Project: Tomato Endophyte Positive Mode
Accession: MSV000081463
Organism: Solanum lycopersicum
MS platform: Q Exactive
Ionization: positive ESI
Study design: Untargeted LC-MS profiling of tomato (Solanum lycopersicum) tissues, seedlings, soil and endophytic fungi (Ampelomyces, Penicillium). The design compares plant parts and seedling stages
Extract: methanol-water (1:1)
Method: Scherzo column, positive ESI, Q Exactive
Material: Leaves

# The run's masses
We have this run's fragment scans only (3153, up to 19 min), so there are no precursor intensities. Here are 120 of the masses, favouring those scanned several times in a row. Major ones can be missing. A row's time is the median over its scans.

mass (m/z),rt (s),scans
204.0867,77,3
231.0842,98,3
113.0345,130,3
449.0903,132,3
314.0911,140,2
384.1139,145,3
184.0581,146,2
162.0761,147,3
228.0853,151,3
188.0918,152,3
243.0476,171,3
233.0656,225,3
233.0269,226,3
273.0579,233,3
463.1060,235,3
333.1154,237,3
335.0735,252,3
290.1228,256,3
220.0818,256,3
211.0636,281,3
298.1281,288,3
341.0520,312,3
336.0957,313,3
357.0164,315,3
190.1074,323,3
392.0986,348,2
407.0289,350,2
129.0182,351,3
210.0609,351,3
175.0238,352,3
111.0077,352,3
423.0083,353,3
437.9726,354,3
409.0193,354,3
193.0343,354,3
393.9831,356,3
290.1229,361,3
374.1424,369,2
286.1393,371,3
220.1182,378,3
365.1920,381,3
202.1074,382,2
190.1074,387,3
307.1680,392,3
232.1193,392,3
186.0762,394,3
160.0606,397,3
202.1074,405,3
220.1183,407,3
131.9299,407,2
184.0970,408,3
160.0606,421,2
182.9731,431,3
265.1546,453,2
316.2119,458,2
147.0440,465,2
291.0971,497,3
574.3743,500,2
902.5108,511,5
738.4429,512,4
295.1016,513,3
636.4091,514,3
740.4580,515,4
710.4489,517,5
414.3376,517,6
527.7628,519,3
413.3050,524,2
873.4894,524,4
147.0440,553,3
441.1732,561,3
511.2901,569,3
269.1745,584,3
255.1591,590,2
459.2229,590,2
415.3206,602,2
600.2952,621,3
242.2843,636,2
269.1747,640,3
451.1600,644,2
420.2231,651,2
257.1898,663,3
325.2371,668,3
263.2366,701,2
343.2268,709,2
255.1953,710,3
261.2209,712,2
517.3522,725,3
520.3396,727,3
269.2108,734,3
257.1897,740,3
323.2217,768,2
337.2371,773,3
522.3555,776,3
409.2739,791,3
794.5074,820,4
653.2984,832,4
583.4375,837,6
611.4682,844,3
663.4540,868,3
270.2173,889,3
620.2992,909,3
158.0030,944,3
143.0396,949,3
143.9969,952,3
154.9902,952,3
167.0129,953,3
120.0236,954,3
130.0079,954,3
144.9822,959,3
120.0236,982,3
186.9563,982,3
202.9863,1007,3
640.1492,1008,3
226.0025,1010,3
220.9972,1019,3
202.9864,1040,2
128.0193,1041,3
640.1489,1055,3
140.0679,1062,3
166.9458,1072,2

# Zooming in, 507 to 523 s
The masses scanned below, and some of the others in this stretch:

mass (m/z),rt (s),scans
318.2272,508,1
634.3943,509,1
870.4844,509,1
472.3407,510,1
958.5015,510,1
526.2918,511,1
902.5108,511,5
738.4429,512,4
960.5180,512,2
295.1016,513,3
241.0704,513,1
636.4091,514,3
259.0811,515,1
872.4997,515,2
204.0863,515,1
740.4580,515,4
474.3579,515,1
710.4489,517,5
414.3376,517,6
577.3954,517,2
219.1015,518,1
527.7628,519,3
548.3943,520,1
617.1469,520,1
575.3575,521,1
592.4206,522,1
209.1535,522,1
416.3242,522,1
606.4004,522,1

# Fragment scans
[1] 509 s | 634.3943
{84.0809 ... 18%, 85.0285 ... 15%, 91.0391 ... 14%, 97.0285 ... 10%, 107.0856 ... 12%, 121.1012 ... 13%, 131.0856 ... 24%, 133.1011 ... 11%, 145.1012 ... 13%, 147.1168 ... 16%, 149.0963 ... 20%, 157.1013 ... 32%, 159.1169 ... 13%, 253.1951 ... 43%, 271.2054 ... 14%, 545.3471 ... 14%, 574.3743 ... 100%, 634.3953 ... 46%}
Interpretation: Ion formula C35H56NO9+; adduct and structure open. (p = 0.99).
Fragment ions:
m/z 84.0809 C5H10N+
m/z 85.0285 C4H5O2+
m/z 91.0391 C3H7O3+
m/z 97.0285 C5H5O2+
m/z 107.0856 C8H11+
m/z 121.1012 C9H13+
m/z 131.0856 C10H11+
m/z 133.1011 C10H13+
m/z 145.1012 C11H13+
m/z 147.1168 C11H15+
m/z 149.0963 C10H13O+
m/z 157.1013 C12H13+
m/z 159.1169 C12H15+
m/z 253.1951 C19H25+
m/z 271.2054 C19H27O+
m/z 545.3471 C32H49O7+
m/z 574.3743 C33H52NO7+
m/z 634.3953 C35H56NO9+ (precursor)

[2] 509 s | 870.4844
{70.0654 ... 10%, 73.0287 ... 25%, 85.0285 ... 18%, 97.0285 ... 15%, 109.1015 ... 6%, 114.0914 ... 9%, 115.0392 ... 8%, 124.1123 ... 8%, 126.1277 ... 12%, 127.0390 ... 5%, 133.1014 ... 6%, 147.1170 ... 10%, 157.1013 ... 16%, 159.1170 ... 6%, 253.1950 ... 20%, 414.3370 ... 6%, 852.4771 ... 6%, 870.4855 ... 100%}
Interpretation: C44H72NO16+; most likely C44H71NO16 as [M+H]+. No structure assigned. (p = 0.99). Likely class: Steroids and steroid derivatives.
Fragment ions:
m/z 70.0654 C4H8N+
m/z 73.0287 C3H5O2+
m/z 85.0285 C4H5O2+
m/z 97.0285 C5H5O2+
m/z 109.1015 C8H13+
m/z 114.0914 C6H12NO+
m/z 115.0392 C5H7O3+
m/z 124.1123 C8H14N+
m/z 126.1277 C8H16N+
m/z 127.0390 C6H7O3+
m/z 133.1014 C10H13+
m/z 147.1170 C11H15+
m/z 157.1013 C12H13+
m/z 159.1170 C12H15+
m/z 253.1950 C19H25+
m/z 414.3370 C27H44NO2+
m/z 852.4771 C44H70NO15+
m/z 870.4855 C44H72NO16+ (precursor)
Structure candidates for C44H71NO16 [M+H]+, most likely first:
CC1CCC2(NC1)OC1CC3C4CC=C5CC(OC6OC(COC7OC(COC8OCC(O)C(O)C8O)C(O)C(O)C7O)C(O)C(O)C6O)CCC5(C)C4CCC3(C)C1C2C, p=0.09
CC1CCC2(NC1)OC1CC3C4CC=C5CC(OC6OC(CO)C(OC7OC(CO)C(O)C(OC8OCC(O)C(O)C8O)C7O)C(O)C6O)CCC5(C)C4CCC3(C)C1C2C (in silico), p=0.07
something else, p=0.84

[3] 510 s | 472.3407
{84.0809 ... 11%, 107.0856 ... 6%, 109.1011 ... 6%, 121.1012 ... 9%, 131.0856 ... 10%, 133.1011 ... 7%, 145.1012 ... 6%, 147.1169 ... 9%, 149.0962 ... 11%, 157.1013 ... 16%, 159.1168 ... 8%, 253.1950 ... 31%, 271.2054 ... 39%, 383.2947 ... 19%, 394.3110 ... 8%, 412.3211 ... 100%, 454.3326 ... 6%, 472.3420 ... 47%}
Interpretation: Ion formula C29H46NO4+; adduct and structure open. (p = 1.00). Likely class: Steroids and steroid derivatives.
Fragment ions:
m/z 84.0809 C5H10N+
m/z 107.0856 C8H11+
m/z 109.1011 C8H13+
m/z 121.1012 C9H13+
m/z 131.0856 C10H11+
m/z 133.1011 C10H13+
m/z 145.1012 C11H13+
m/z 147.1169 C11H15+
m/z 149.0962 C10H13O+
m/z 157.1013 C12H13+
m/z 159.1168 C12H15+
m/z 253.1950 C19H25+
m/z 271.2054 C19H27O+
m/z 383.2947 C26H39O2+
m/z 394.3110 C27H40NO+
m/z 412.3211 C27H42NO2+
m/z 454.3326 C29H44NO3+
m/z 472.3420 C29H46NO4+ (precursor)

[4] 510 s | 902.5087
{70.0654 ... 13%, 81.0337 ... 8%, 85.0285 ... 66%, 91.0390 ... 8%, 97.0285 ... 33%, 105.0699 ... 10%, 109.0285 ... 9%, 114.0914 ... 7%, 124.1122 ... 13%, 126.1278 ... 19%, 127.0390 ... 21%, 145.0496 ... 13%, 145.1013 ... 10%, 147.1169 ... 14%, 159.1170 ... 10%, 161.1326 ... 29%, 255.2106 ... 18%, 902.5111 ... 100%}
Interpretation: C45H76NO17+; most likely C45H75NO17 as [M+H]+. No structure assigned. (p = 0.99).
Fragment ions:
m/z 70.0654 C4H8N+
m/z 81.0337 C5H5O+
m/z 85.0285 C4H5O2+
m/z 91.0390 C3H7O3+
m/z 97.0285 C5H5O2+
m/z 105.0699 C8H9+
m/z 109.0285 C6H5O2+
m/z 114.0914 C6H12NO+
m/z 124.1122 C8H14N+
m/z 126.1278 C8H16N+
m/z 127.0390 C6H7O3+
m/z 145.0496 C6H9O4+
m/z 145.1013 C11H13+
m/z 147.1169 C11H15+
m/z 159.1170 C12H15+
m/z 161.1326 C12H17+
m/z 255.2106 C19H27+
m/z 902.5111 C45H76NO17+ (precursor)
Structure candidates for C45H75NO17 [M+H]+, most likely first:
CC1CCC2(NC1)OC1CC3C4CCC5CC(OC6OC(CO)C(OC7OC(CO)C(O)C(O)C7OC7OC(CO)C(O)C(O)C7O)C(O)C6O)CCC5(C)C4CCC3(C)C1C2C, p=0.27
CC1CCC2(NC1)OC1CC3C4CCC5CC(OC6OC(CO)C(O)C(OC7OC(CO)C(O)C(O)C7O)C6OC6OC(CO)C(O)C(O)C6O)CCC5(C)C4CCC3(C)C1C2C (in silico), p=0.05
something else, p=0.68

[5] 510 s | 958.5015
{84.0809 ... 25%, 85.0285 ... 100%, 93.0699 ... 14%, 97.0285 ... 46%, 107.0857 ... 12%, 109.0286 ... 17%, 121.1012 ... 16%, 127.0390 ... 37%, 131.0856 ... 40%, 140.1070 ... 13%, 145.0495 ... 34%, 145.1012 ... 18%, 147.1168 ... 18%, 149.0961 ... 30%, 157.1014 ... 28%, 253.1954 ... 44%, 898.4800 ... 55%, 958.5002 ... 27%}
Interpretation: C47H76NO19+; most likely C47H75NO19 as [M+H]+. No structure assigned. (p = 0.83).
Fragment ions:
m/z 84.0809 C5H10N+
m/z 85.0285 C4H5O2+
m/z 93.0699 C7H9+
m/z 97.0285 C5H5O2+
m/z 107.0857 C8H11+
m/z 109.0286 C6H5O2+
m/z 121.1012 C9H13+
m/z 127.0390 C6H7O3+
m/z 131.0856 C10H11+
m/z 140.1070 C8H14NO+
m/z 145.0495 C6H9O4+
m/z 145.1012 C11H13+
m/z 147.1168 C11H15+
m/z 149.0961 C10H13O+
m/z 157.1014 C12H13+
m/z 253.1954 C19H25+
m/z 898.4800 C45H72NO17+
m/z 958.5002 C47H76NO19+ (precursor)
Structure candidates for C47H75NO19 [M+H]+, most likely first:
CC(=O)OC1CC(C)CNC12OC1CC3C4CC=C5CC(OC6OC(CO)C(OC7OC(CO)C(O)C(O)C7OC7OC(CO)C(O)C(O)C7O)C(O)C6O)CCC5(C)C4CCC3(C)C1C2C (in silico), p=0.12
something else, p=0.88

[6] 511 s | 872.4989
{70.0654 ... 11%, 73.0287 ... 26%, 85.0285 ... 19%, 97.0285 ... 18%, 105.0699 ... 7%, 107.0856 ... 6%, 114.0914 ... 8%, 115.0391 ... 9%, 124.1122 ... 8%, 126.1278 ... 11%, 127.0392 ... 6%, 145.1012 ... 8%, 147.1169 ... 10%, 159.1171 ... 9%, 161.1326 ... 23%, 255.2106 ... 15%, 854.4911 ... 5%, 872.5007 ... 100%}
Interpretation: C44H74NO16+; most likely C44H73NO16 as [M+H]+. No structure assigned. (p = 0.99). Likely class: Steroids and steroid derivatives.
Fragment ions:
m/z 70.0654 C4H8N+
m/z 73.0287 C3H5O2+
m/z 85.0285 C4H5O2+
m/z 97.0285 C5H5O2+
m/z 105.0699 C8H9+
m/z 107.0856 C8H11+
m/z 114.0914 C6H12NO+
m/z 115.0391 C5H7O3+
m/z 124.1122 C8H14N+
m/z 126.1278 C8H16N+
m/z 127.0392 C6H7O3+
m/z 145.1012 C11H13+
m/z 147.1169 C11H15+
m/z 159.1171 C12H15+
m/z 161.1326 C12H17+
m/z 255.2106 C19H27+
m/z 854.4911 C44H72NO15+
m/z 872.5007 C44H74NO16+ (precursor)
Structure candidates for C44H73NO16 [M+H]+, most likely first:
CC1CCC2(NC1)OC1CC3C4CCC5CC(OC6OC(CO)C(OC7OC(CO)C(O)C(OC8OCC(O)C(O)C8O)C7O)C(O)C6O)CCC5(C)C4CCC3(C)C1C2C, p=0.09
CC1CCC2(NC1)OC1CC3C4CCC5CC(OC6OC(CO)C(OC7OC(CO)C(O)C(O)C7OC7OCC(O)C(O)C7O)C(O)C6O)CCC5(C)C4CCC3(C)C1C2C, p=0.05
CC1CCC2(NC1)OC1CC3C4CCC5CC(OC6OC(CO)C(O)C(OC7OCC(O)C(O)C7O)C6OC6OC(CO)C(O)C(O)C6O)CCC5(C)C4CCC3(C)C1C2C (in silico), p=0.03
something else, p=0.83

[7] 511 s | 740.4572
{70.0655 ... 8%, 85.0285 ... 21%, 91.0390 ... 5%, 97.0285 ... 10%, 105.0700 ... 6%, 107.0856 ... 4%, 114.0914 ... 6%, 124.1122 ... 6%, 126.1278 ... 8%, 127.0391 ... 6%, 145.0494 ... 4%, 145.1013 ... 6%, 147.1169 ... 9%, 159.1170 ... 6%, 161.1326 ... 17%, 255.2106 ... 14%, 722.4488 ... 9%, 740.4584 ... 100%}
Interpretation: C39H66NO12+; most likely C39H65NO12 as [M+H]+. No structure assigned. (p = 0.99).
Fragment ions:
m/z 70.0655 C4H8N+
m/z 85.0285 C4H5O2+
m/z 91.0390 C3H7O3+
m/z 97.0285 C5H5O2+
m/z 105.0700 C8H9+
m/z 107.0856 C8H11+
m/z 114.0914 C6H12NO+
m/z 124.1122 C8H14N+
m/z 126.1278 C8H16N+
m/z 127.0391 C6H7O3+
m/z 145.0494 C6H9O4+
m/z 145.1013 C11H13+
m/z 147.1169 C11H15+
m/z 159.1170 C12H15+
m/z 161.1326 C12H17+
m/z 255.2106 C19H27+
m/z 722.4488 C39H64NO11+
m/z 740.4584 C39H66NO12+ (precursor)

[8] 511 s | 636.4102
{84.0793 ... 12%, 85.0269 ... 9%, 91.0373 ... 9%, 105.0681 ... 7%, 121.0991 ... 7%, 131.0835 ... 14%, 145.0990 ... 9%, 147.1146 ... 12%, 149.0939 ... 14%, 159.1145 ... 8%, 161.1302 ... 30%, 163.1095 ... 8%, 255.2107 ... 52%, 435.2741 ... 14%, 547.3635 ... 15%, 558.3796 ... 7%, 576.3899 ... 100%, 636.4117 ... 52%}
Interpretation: Neutral losses: C2H4O2 to 576.3899. No formula scored well. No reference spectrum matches.

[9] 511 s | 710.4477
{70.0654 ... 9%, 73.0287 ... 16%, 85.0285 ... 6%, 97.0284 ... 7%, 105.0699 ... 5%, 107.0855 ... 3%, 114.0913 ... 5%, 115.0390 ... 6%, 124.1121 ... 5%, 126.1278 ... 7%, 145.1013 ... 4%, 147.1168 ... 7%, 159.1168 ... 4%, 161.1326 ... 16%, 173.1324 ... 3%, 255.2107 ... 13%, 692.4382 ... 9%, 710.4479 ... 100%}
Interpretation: Tentatively CC1CCC2(NC1)OC1CC3C4CCC5CC(OC6OC(CO)C(OC7OCC(O)C(O)C7O)C(O)C6O)CCC5(C)C4CCC3(C)C1C2C or a related isomer (C38H63NO11, [M+H]+). (p = 0.51). Likely class: Steroids and steroid derivatives.
Fragment ions:
m/z 70.0654 C4H8N+
m/z 73.0287 C3H5O2+
m/z 85.0285 C4H5O2+
m/z 97.0284 C5H5O2+
m/z 105.0699 C8H9+
m/z 107.0855 C8H11+
m/z 114.0913 C6H12NO+
m/z 115.0390 C5H7O3+
m/z 124.1121 C8H14N+
m/z 126.1278 C8H16N+
m/z 145.1013 C11H13+
m/z 147.1168 C11H15+
m/z 159.1168 C12H15+
m/z 161.1326 C12H17+
m/z 173.1324 C13H17+
m/z 255.2107 C19H27+
m/z 692.4382 C38H62NO10+
m/z 710.4479 C38H64NO11+ (precursor)
Structure candidates for C38H63NO11 [M+H]+, most likely first:
CC1CCC2(NC1)OC1CC3C4CCC5CC(OC6OC(CO)C(OC7OCC(O)C(O)C7O)C(O)C6O)CCC5(C)C4CCC3(C)C1C2C, p=0.33
CC1CCC2(NC1)OC1CC3C4CCC5CC(OC6OC(CO)C(O)C(OC7OCC(O)C(O)C7O)C6O)CCC5(C)C4CCC3(C)C1C2C, p=0.04
CC1CCC2(NC1)OC1CC3C4CCC5CC(OC6OC(COC7OCC(O)C(O)C7O)C(O)C(O)C6O)CCC5(C)C4CCC3(C)C1C2C, p=0.03
something else, p=0.60

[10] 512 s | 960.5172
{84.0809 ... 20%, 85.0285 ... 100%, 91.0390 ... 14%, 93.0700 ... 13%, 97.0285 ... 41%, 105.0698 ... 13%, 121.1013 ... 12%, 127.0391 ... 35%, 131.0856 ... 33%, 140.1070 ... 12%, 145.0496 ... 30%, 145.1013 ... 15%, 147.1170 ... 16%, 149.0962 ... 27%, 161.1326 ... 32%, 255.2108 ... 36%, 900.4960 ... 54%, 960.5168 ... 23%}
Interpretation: C47H78NO19+; most likely C47H77NO19 as [M+H]+. No structure assigned. (p = 0.80).
Fragment ions:
m/z 84.0809 C5H10N+
m/z 85.0285 C4H5O2+
m/z 91.0390 C3H7O3+
m/z 93.0700 C7H9+
m/z 97.0285 C5H5O2+
m/z 105.0698 C8H9+
m/z 121.1013 C9H13+
m/z 127.0391 C6H7O3+
m/z 131.0856 C10H11+
m/z 140.1070 C8H14NO+
m/z 145.0496 C6H9O4+
m/z 145.1013 C11H13+
m/z 147.1170 C11H15+
m/z 149.0962 C10H13O+
m/z 161.1326 C12H17+
m/z 255.2108 C19H27+
m/z 900.4960 C45H74NO17+
m/z 960.5168 C47H78NO19+ (precursor)
Structure candidates for C47H77NO19 [M+H]+, most likely first:
CC(=O)OC1CC(C)CNC12OC1CC3C4CCC5CC(OC6OC(CO)C(OC7OC(CO)C(O)C(O)C7OC7OC(CO)C(O)C(O)C7O)C(O)C6O)CCC5(C)C4CCC3(C)C1C2C (in silico), p=0.12
CC(=O)OC1CC(C)CNC12OC1CC3C4CCC5CC(OC6OC(CO)C(O)C(OC7OC(CO)C(O)C(O)C7O)C6OC6OC(CO)C(O)C(O)C6O)CCC5(C)C4CCC3(C)C1C2C (in silico), p=0.04
something else, p=0.84

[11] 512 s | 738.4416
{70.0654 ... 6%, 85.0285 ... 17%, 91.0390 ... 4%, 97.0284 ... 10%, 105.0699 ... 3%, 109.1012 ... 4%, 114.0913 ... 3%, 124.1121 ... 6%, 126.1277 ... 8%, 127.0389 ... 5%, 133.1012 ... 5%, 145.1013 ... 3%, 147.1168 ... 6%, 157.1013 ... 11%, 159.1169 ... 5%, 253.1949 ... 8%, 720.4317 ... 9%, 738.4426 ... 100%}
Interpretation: C39H64NO12+; most likely C39H63NO12 as [M+H]+. No structure assigned. (p = 0.99).
Fragment ions:
m/z 70.0654 C4H8N+
m/z 85.0285 C4H5O2+
m/z 91.0390 C3H7O3+
m/z 97.0284 C5H5O2+
m/z 105.0699 C8H9+
m/z 109.1012 C8H13+
m/z 114.0913 C6H12NO+
m/z 124.1121 C8H14N+
m/z 126.1277 C8H16N+
m/z 127.0389 C6H7O3+
m/z 133.1012 C10H13+
m/z 145.1013 C11H13+
m/z 147.1168 C11H15+
m/z 157.1013 C12H13+
m/z 159.1169 C12H15+
m/z 253.1949 C19H25+
m/z 720.4317 C39H62NO11+
m/z 738.4426 C39H64NO12+ (precursor)
Structure candidates for C39H63NO12 [M+H]+, most likely first:
CC1CCC2(NC1)OC1CC3C4CC=C5CC(OC6OC(CO)C(O)C(OC7OC(CO)C(O)C(O)C7O)C6O)CCC5(C)C4CCC3(C)C1C2C, p=0.07
CC1CCC2(NC1)OC1CC3C4CC=C5CC(OC6OC(CO)C(OC7OC(CO)C(O)C(O)C7O)C(O)C6O)CCC5(C)C4CCC3(C)C1C2C (in silico), p=0.05
something else, p=0.88

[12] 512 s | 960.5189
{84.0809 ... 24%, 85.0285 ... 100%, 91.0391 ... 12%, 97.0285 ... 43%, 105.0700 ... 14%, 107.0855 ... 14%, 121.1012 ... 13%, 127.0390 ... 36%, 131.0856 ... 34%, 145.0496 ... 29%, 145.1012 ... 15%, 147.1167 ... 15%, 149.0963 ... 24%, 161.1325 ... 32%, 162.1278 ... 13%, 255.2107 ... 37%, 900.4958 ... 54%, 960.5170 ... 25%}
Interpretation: C47H78NO19+; most likely C47H77NO19 as [M+H]+. No structure assigned. (p = 0.80).
Fragment ions:
m/z 84.0809 C5H10N+
m/z 85.0285 C4H5O2+
m/z 91.0391 C3H7O3+
m/z 97.0285 C5H5O2+
m/z 105.0700 C8H9+
m/z 107.0855 C8H11+
m/z 121.1012 C9H13+
m/z 127.0390 C6H7O3+
m/z 131.0856 C10H11+
m/z 145.0496 C6H9O4+
m/z 145.1012 C11H13+
m/z 147.1167 C11H15+
m/z 149.0963 C10H13O+
m/z 161.1325 C12H17+
m/z 162.1278 C11H16N+
m/z 255.2107 C19H27+
m/z 900.4958 C45H74NO17+
m/z 960.5170 C47H78NO19+ (precursor)
Structure candidates for C47H77NO19 [M+H]+, most likely first:
CC(=O)OC1CC(C)CNC12OC1CC3C4CCC5CC(OC6OC(CO)C(OC7OC(CO)C(O)C(O)C7OC7OC(CO)C(O)C(O)C7O)C(O)C6O)CCC5(C)C4CCC3(C)C1C2C (in silico), p=0.12
CC(=O)OC1CC(C)CNC12OC1CC3C4CCC5CC(OC6OC(CO)C(O)C(OC7OC(CO)C(O)C(O)C7O)C6OC6OC(CO)C(O)C(O)C6O)CCC5(C)C4CCC3(C)C1C2C (in silico), p=0.04
something else, p=0.84

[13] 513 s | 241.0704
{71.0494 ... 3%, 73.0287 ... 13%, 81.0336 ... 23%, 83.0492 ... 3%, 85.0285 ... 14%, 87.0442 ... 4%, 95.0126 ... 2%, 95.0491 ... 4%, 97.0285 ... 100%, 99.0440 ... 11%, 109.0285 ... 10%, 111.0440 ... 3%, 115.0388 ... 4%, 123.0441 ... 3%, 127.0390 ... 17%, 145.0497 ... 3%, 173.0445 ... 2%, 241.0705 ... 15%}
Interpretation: Ion formula C11H13O6+; adduct and structure open. (p = 0.99).
Fragment ions:
m/z 73.0287 C3H5O2+
m/z 81.0336 C5H5O+
m/z 85.0285 C4H5O2+
m/z 87.0442 C4H7O2+
m/z 97.0285 C5H5O2+
m/z 99.0440 C5H7O2+
m/z 109.0285 C6H5O2+
m/z 115.0388 C5H7O3+
m/z 127.0390 C6H7O3+
m/z 241.0705 C11H13O6+ (precursor)

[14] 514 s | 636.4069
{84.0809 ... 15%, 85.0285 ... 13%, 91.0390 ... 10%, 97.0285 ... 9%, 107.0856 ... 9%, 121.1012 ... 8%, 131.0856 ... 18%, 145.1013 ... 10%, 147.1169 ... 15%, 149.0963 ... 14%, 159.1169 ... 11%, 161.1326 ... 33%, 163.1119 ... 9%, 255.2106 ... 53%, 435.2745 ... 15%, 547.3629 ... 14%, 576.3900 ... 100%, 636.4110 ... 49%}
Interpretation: C35H58NO9+; most likely C35H57NO9 as [M+H]+. No structure assigned. (p = 0.94).
Fragment ions:
m/z 84.0809 C5H10N+
m/z 85.0285 C4H5O2+
m/z 91.0390 C3H7O3+
m/z 97.0285 C5H5O2+
m/z 107.0856 C8H11+
m/z 121.1012 C9H13+
m/z 131.0856 C10H11+
m/z 145.1013 C11H13+
m/z 147.1169 C11H15+
m/z 149.0963 C10H13O+
m/z 159.1169 C12H15+
m/z 161.1326 C12H17+
m/z 163.1119 C11H15O+
m/z 255.2106 C19H27+
m/z 435.2745 C25H39O6+
m/z 547.3629 C32H51O7+
m/z 576.3900 C33H54NO7+
m/z 636.4110 C35H58NO9+ (precursor)
Structure candidates for C35H57NO9 [M+H]+, most likely first:
CC(=O)OC1CC(C)CNC12OC1CC3C4CCC5CC(OC6OC(CO)C(O)C(O)C6O)CCC5(C)C4CCC3(C)C1C2C (in silico), p=0.18
something else, p=0.82

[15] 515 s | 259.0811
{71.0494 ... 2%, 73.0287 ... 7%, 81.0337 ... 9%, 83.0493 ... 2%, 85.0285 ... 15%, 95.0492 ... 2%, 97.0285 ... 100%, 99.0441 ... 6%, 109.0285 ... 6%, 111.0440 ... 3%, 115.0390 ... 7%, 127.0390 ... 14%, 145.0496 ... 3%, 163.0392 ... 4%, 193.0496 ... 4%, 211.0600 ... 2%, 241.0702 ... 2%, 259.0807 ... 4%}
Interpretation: Ion formula C11H15O7+; adduct and structure open. (p = 1.00).
Fragment ions:
m/z 73.0287 C3H5O2+
m/z 81.0337 C5H5O+
m/z 85.0285 C4H5O2+
m/z 97.0285 C5H5O2+
m/z 99.0441 C5H7O2+
m/z 109.0285 C6H5O2+
m/z 115.0390 C5H7O3+
m/z 127.0390 C6H7O3+
m/z 259.0807 C11H15O7+ (precursor)

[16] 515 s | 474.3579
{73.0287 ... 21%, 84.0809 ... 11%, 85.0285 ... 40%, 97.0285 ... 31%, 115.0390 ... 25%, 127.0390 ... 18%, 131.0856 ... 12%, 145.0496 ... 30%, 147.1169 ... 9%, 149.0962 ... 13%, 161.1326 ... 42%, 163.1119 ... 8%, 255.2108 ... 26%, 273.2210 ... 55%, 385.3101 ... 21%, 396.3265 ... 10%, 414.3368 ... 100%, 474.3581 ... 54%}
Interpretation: The ion is best explained as C29H48NO4+.
Fragment ions:
m/z 73.0287 C3H5O2+
m/z 84.0809 C5H10N+
m/z 85.0285 C4H5O2+
m/z 97.0285 C5H5O2+
m/z 115.0390 C5H7O3+
m/z 127.0390 C6H7O3+
m/z 131.0856 C10H11+
m/z 145.0496 C6H9O4+
m/z 147.1169 C11H15+
m/z 149.0962 C10H13O+
m/z 161.1326 C12H17+
m/z 163.1119 C11H15O+
m/z 255.2108 C19H27+
m/z 273.2210 C19H29O+
m/z 385.3101 C26H41O2+
m/z 396.3265 C27H42NO+
m/z 414.3368 C27H44NO2+
m/z 474.3581 C29H48NO4+ (precursor)

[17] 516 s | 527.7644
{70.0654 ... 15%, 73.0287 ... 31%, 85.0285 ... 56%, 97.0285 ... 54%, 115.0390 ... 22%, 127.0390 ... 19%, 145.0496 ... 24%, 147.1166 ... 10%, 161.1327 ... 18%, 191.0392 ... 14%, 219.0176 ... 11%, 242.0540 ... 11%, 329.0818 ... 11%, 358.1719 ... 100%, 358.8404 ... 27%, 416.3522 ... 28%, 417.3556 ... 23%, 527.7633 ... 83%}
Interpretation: Low-mass fragments fit 161.1327 C12H17+, 147.1166 C11H15+, 127.0390 C6H7O3+, 115.0390 C5H7O3+, 97.0285 C5H5O2+, 85.0285 C4H5O2+, 73.0287 C3H5O2+, 70.0654 C4H8N+. Commonly read as 70.0654 (proline immonium), though other structures fit. No formula scored well. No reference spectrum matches.

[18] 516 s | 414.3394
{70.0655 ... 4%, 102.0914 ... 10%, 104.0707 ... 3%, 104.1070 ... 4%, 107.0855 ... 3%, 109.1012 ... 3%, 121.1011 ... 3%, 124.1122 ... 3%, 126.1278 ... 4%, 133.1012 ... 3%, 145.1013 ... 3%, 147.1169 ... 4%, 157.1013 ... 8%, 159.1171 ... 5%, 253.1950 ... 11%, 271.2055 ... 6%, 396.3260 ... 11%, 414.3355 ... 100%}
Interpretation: Low-mass fragments fit 159.1171 C12H15+, 157.1013 C12H13+, 147.1169 C11H15+, 145.1013 C11H13+, 133.1012 C10H13+, 126.1278 C8H16N+, 124.1122 C8H14N+, 121.1011 C9H13+, 109.1012 C8H13+, 107.0855 C8H11+, 104.1070 C5H14NO+, 104.0707 C4H10NO2+, 102.0914 C5H12NO+, 70.0655 C4H8N+. Commonly read as 104.1070 (choline), 70.0655 (proline immonium), though other structures fit. No formula scored well. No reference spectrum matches.

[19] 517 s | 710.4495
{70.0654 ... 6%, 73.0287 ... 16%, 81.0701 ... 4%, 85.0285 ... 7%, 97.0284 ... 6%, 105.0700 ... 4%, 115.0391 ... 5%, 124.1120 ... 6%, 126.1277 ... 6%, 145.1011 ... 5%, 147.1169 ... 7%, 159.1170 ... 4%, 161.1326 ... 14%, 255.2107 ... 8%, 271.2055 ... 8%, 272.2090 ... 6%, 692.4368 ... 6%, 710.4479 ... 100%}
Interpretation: Tentatively CC1CCC2(NC1)OC1CC3C4CCC5CC(OC6OC(CO)C(OC7OCC(O)C(O)C7O)C(O)C6O)CCC5(C)C4CCC3(C)C1C2C or a related isomer (C38H63NO11, [M+H]+). (p = 0.51). Likely class: Steroids and steroid derivatives.
Fragment ions:
m/z 70.0654 C4H8N+
m/z 73.0287 C3H5O2+
m/z 81.0701 C6H9+
m/z 85.0285 C4H5O2+
m/z 97.0284 C5H5O2+
m/z 105.0700 C8H9+
m/z 115.0391 C5H7O3+
m/z 124.1120 C8H14N+
m/z 126.1277 C8H16N+
m/z 145.1011 C11H13+
m/z 147.1169 C11H15+
m/z 159.1170 C12H15+
m/z 161.1326 C12H17+
m/z 255.2107 C19H27+
m/z 271.2055 C19H27O+
m/z 692.4368 C38H62NO10+
m/z 710.4479 C38H64NO11+ (precursor)
Structure candidates for C38H63NO11 [M+H]+, most likely first:
CC1CCC2(NC1)OC1CC3C4CCC5CC(OC6OC(CO)C(OC7OCC(O)C(O)C7O)C(O)C6O)CCC5(C)C4CCC3(C)C1C2C, p=0.33
CC1CCC2(NC1)OC1CC3C4CCC5CC(OC6OC(CO)C(O)C(OC7OCC(O)C(O)C7O)C6O)CCC5(C)C4CCC3(C)C1C2C, p=0.04
CC1CCC2(NC1)OC1CC3C4CCC5CC(OC6OC(COC7OCC(O)C(O)C7O)C(O)C(O)C6O)CCC5(C)C4CCC3(C)C1C2C, p=0.03
something else, p=0.60

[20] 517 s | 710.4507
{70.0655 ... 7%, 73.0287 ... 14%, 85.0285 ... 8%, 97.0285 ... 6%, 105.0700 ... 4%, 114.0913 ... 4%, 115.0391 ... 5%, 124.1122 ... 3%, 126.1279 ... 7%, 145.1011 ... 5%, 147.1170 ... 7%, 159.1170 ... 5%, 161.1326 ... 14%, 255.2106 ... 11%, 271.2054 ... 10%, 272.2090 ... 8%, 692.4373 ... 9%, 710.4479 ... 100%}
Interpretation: Tentatively CC1CCC2(NC1)OC1CC3C4CCC5CC(OC6OC(CO)C(OC7OCC(O)C(O)C7O)C(O)C6O)CCC5(C)C4CCC3(C)C1C2C or a related isomer (C38H63NO11, [M+H]+). (p = 0.51).
Fragment ions:
m/z 70.0655 C4H8N+
m/z 73.0287 C3H5O2+
m/z 85.0285 C4H5O2+
m/z 97.0285 C5H5O2+
m/z 105.0700 C8H9+
m/z 114.0913 C6H12NO+
m/z 115.0391 C5H7O3+
m/z 124.1122 C8H14N+
m/z 126.1279 C8H16N+
m/z 145.1011 C11H13+
m/z 147.1170 C11H15+
m/z 159.1170 C12H15+
m/z 161.1326 C12H17+
m/z 255.2106 C19H27+
m/z 271.2054 C19H27O+
m/z 692.4373 C38H62NO10+
m/z 710.4479 C38H64NO11+ (precursor)
Structure candidates for C38H63NO11 [M+H]+, most likely first:
CC1CCC2(NC1)OC1CC3C4CCC5CC(OC6OC(CO)C(OC7OCC(O)C(O)C7O)C(O)C6O)CCC5(C)C4CCC3(C)C1C2C, p=0.33
CC1CCC2(NC1)OC1CC3C4CCC5CC(OC6OC(CO)C(O)C(OC7OCC(O)C(O)C7O)C6O)CCC5(C)C4CCC3(C)C1C2C, p=0.04
CC1CCC2(NC1)OC1CC3C4CCC5CC(OC6OC(COC7OCC(O)C(O)C7O)C(O)C(O)C6O)CCC5(C)C4CCC3(C)C1C2C, p=0.03
something else, p=0.60

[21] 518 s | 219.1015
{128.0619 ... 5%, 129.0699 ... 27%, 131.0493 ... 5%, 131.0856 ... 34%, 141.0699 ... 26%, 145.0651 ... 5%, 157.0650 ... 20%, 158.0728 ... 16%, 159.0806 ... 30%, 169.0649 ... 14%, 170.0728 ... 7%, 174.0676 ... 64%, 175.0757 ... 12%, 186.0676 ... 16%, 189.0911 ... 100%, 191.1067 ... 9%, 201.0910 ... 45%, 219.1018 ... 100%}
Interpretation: Ion formula C13H15O3+; adduct and structure open. (p = 1.00).
Fragment ions:
m/z 129.0699 C10H9+
m/z 131.0493 C9H7O+
m/z 131.0856 C10H11+
m/z 141.0699 C11H9+
m/z 145.0651 C10H9O+
m/z 157.0650 C11H9O+
m/z 158.0728 C11H10O+•
m/z 159.0806 C11H11O+
m/z 169.0649 C12H9O+
m/z 174.0676 C11H10O2+•
m/z 175.0757 C11H11O2+
m/z 186.0676 C12H10O2+•
m/z 189.0911 C12H13O2+
m/z 191.1067 C12H15O2+
m/z 201.0910 C13H13O2+
m/z 219.1018 C13H15O3+ (precursor)

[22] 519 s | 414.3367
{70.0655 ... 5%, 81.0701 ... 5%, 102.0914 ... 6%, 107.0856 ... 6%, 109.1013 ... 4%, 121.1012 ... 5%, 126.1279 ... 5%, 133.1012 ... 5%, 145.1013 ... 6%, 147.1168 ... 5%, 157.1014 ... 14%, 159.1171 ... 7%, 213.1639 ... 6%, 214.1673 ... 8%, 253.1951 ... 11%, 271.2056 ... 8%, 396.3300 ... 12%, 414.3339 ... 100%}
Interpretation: Low-mass fragments fit 159.1171 C12H15+, 157.1014 C12H13+, 147.1168 C11H15+, 145.1013 C11H13+, 133.1012 C10H13+, 126.1279 C8H16N+, 121.1012 C9H13+, 109.1013 C8H13+, 107.0856 C8H11+, 102.0914 C5H12NO+, 81.0701 C6H9+, 70.0655 C4H8N+. Commonly read as 70.0655 (proline immonium), though other structures fit. No formula scored well. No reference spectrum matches.

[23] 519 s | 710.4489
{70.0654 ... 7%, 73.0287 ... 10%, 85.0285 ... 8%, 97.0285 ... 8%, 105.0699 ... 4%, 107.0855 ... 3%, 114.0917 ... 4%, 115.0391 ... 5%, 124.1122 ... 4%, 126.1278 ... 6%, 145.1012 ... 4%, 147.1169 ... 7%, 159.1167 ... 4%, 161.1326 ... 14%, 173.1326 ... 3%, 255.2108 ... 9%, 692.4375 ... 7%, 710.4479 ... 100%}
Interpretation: Tentatively CC1CCC2(NC1)OC1CC3C4CCC5CC(OC6OC(CO)C(OC7OCC(O)C(O)C7O)C(O)C6O)CCC5(C)C4CCC3(C)C1C2C or a related isomer (C38H63NO11, [M+H]+). (p = 0.51). Likely class: Steroids and steroid derivatives.
Fragment ions:
m/z 70.0654 C4H8N+
m/z 73.0287 C3H5O2+
m/z 85.0285 C4H5O2+
m/z 97.0285 C5H5O2+
m/z 105.0699 C8H9+
m/z 107.0855 C8H11+
m/z 114.0917 C6H12NO+
m/z 115.0391 C5H7O3+
m/z 124.1122 C8H14N+
m/z 126.1278 C8H16N+
m/z 145.1012 C11H13+
m/z 147.1169 C11H15+
m/z 159.1167 C12H15+
m/z 161.1326 C12H17+
m/z 173.1326 C13H17+
m/z 255.2108 C19H27+
m/z 692.4375 C38H62NO10+
m/z 710.4479 C38H64NO11+ (precursor)
Structure candidates for C38H63NO11 [M+H]+, most likely first:
CC1CCC2(NC1)OC1CC3C4CCC5CC(OC6OC(CO)C(OC7OCC(O)C(O)C7O)C(O)C6O)CCC5(C)C4CCC3(C)C1C2C, p=0.33
CC1CCC2(NC1)OC1CC3C4CCC5CC(OC6OC(CO)C(O)C(OC7OCC(O)C(O)C7O)C6O)CCC5(C)C4CCC3(C)C1C2C, p=0.04
CC1CCC2(NC1)OC1CC3C4CCC5CC(OC6OC(COC7OCC(O)C(O)C7O)C(O)C(O)C6O)CCC5(C)C4CCC3(C)C1C2C, p=0.03
something else, p=0.60

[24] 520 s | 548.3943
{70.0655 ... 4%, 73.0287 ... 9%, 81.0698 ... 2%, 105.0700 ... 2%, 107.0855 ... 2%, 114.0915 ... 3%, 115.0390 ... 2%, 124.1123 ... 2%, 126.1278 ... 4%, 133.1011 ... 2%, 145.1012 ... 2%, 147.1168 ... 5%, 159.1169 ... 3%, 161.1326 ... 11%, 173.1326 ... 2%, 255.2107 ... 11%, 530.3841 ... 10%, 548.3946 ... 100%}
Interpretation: Ion formula C32H54NO6+; adduct and structure open. (p = 1.00).
Fragment ions:
m/z 70.0655 C4H8N+
m/z 73.0287 C3H5O2+
m/z 81.0698 C6H9+
m/z 105.0700 C8H9+
m/z 107.0855 C8H11+
m/z 114.0915 C6H12NO+
m/z 115.0390 C5H7O3+
m/z 124.1123 C8H14N+
m/z 126.1278 C8H16N+
m/z 133.1011 C10H13+
m/z 145.1012 C11H13+
m/z 147.1168 C11H15+
m/z 159.1169 C12H15+
m/z 161.1326 C12H17+
m/z 173.1326 C13H17+
m/z 255.2107 C19H27+
m/z 530.3841 C32H52NO5+
m/z 548.3946 C32H54NO6+ (precursor)

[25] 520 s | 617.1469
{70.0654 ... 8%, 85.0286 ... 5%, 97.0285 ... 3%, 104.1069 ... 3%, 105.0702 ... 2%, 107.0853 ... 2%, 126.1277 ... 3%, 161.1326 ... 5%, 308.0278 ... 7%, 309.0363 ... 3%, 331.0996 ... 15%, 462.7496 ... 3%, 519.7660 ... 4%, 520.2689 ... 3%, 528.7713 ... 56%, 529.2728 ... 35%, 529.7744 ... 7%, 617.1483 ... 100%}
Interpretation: Low-mass fragments fit 161.1326 C12H17+, 126.1277 C8H16N+, 97.0285 C5H5O2+, 85.0286 C4H5O2+, 70.0654 C4H8N+. No formula scored well. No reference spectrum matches.

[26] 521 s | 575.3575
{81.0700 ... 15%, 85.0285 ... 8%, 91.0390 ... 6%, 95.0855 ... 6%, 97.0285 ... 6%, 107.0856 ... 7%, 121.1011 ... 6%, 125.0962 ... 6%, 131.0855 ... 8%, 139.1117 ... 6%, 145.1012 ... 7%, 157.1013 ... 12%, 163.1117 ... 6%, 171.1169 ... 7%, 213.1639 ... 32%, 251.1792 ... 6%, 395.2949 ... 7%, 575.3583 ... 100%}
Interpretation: Ion formula C33H51O8+; adduct and structure open. (p = 0.93).
Fragment ions:
m/z 81.0700 C6H9+
m/z 85.0285 C4H5O2+
m/z 91.0390 C3H7O3+
m/z 95.0855 C7H11+
m/z 97.0285 C5H5O2+
m/z 107.0856 C8H11+
m/z 121.1011 C9H13+
m/z 125.0962 C8H13O+
m/z 131.0855 C10H11+
m/z 139.1117 C9H15O+
m/z 145.1012 C11H13+
m/z 157.1013 C12H13+
m/z 163.1117 C11H15O+
m/z 171.1169 C13H15+
m/z 213.1639 C16H21+
m/z 251.1792 C19H23+
m/z 395.2949 C27H39O2+
m/z 575.3583 C33H51O8+ (precursor)
Structure candidates, most likely first:
floribundasaponin A, CC1CCC2(OC1)OC1CC3C4CC=C5CC(OC6OC(CO)C(O)C(O)C6O)CCC5(C)C4CCC3(C)C1(O)C2C as [M+H-H2O]+, p=0.07
CC1=C(CCC(C)COC2OC(CO)C(O)C(O)C2O)OC2CC3C4CCC5=CC(=O)CCC5(C)C4CCC3(C)C12 as [M+H]+, p=0.03
CC1CCC2(OC1)OC1C=C3C4CC=C5CC(OC6OC(CO)C(O)C(O)C6O)CCC5(C)C4CCC3(C)C1C2C as [M+H]+ (in silico), p=0.03
something else, p=0.87

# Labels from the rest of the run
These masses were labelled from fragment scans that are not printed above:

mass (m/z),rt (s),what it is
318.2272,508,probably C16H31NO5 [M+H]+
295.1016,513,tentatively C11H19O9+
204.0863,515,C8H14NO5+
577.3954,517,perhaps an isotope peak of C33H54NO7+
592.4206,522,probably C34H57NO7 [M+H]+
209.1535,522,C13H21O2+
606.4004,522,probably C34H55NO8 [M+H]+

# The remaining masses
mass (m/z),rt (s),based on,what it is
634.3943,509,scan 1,C35H56NO9+
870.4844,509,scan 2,probably C44H71NO16 [M+H]+
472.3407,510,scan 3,C29H46NO4+
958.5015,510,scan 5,probably C47H75NO19 [M+H]+
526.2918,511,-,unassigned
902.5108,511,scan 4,probably C45H75NO17 [M+H]+
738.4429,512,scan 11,probably C39H63NO12 [M+H]+
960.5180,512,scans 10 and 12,probably C47H77NO19 [M+H]+
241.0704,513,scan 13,C11H13O6+
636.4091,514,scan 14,probably C35H57NO9 [M+H]+
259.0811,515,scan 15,C11H15O7+
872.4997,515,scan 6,probably C44H73NO16 [M+H]+
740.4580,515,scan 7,probably C39H65NO12 [M+H]+
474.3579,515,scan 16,C29H48NO4+
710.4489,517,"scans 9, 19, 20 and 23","tentatively CC1CCC2(NC1)OC1CC3C4CCC5CC(OC6OC(CO)C(OC7OCC(O)C(O)C7O)C(O)C6O)CCC5(C)C4CCC3(C)C1C2C or an isomer, C38H63NO11 [M+H]+"
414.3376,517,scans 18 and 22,unassigned
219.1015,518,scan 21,C13H15O3+
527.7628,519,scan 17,unassigned
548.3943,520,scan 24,C32H54NO6+
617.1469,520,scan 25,unassigned
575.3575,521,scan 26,C33H51O8+
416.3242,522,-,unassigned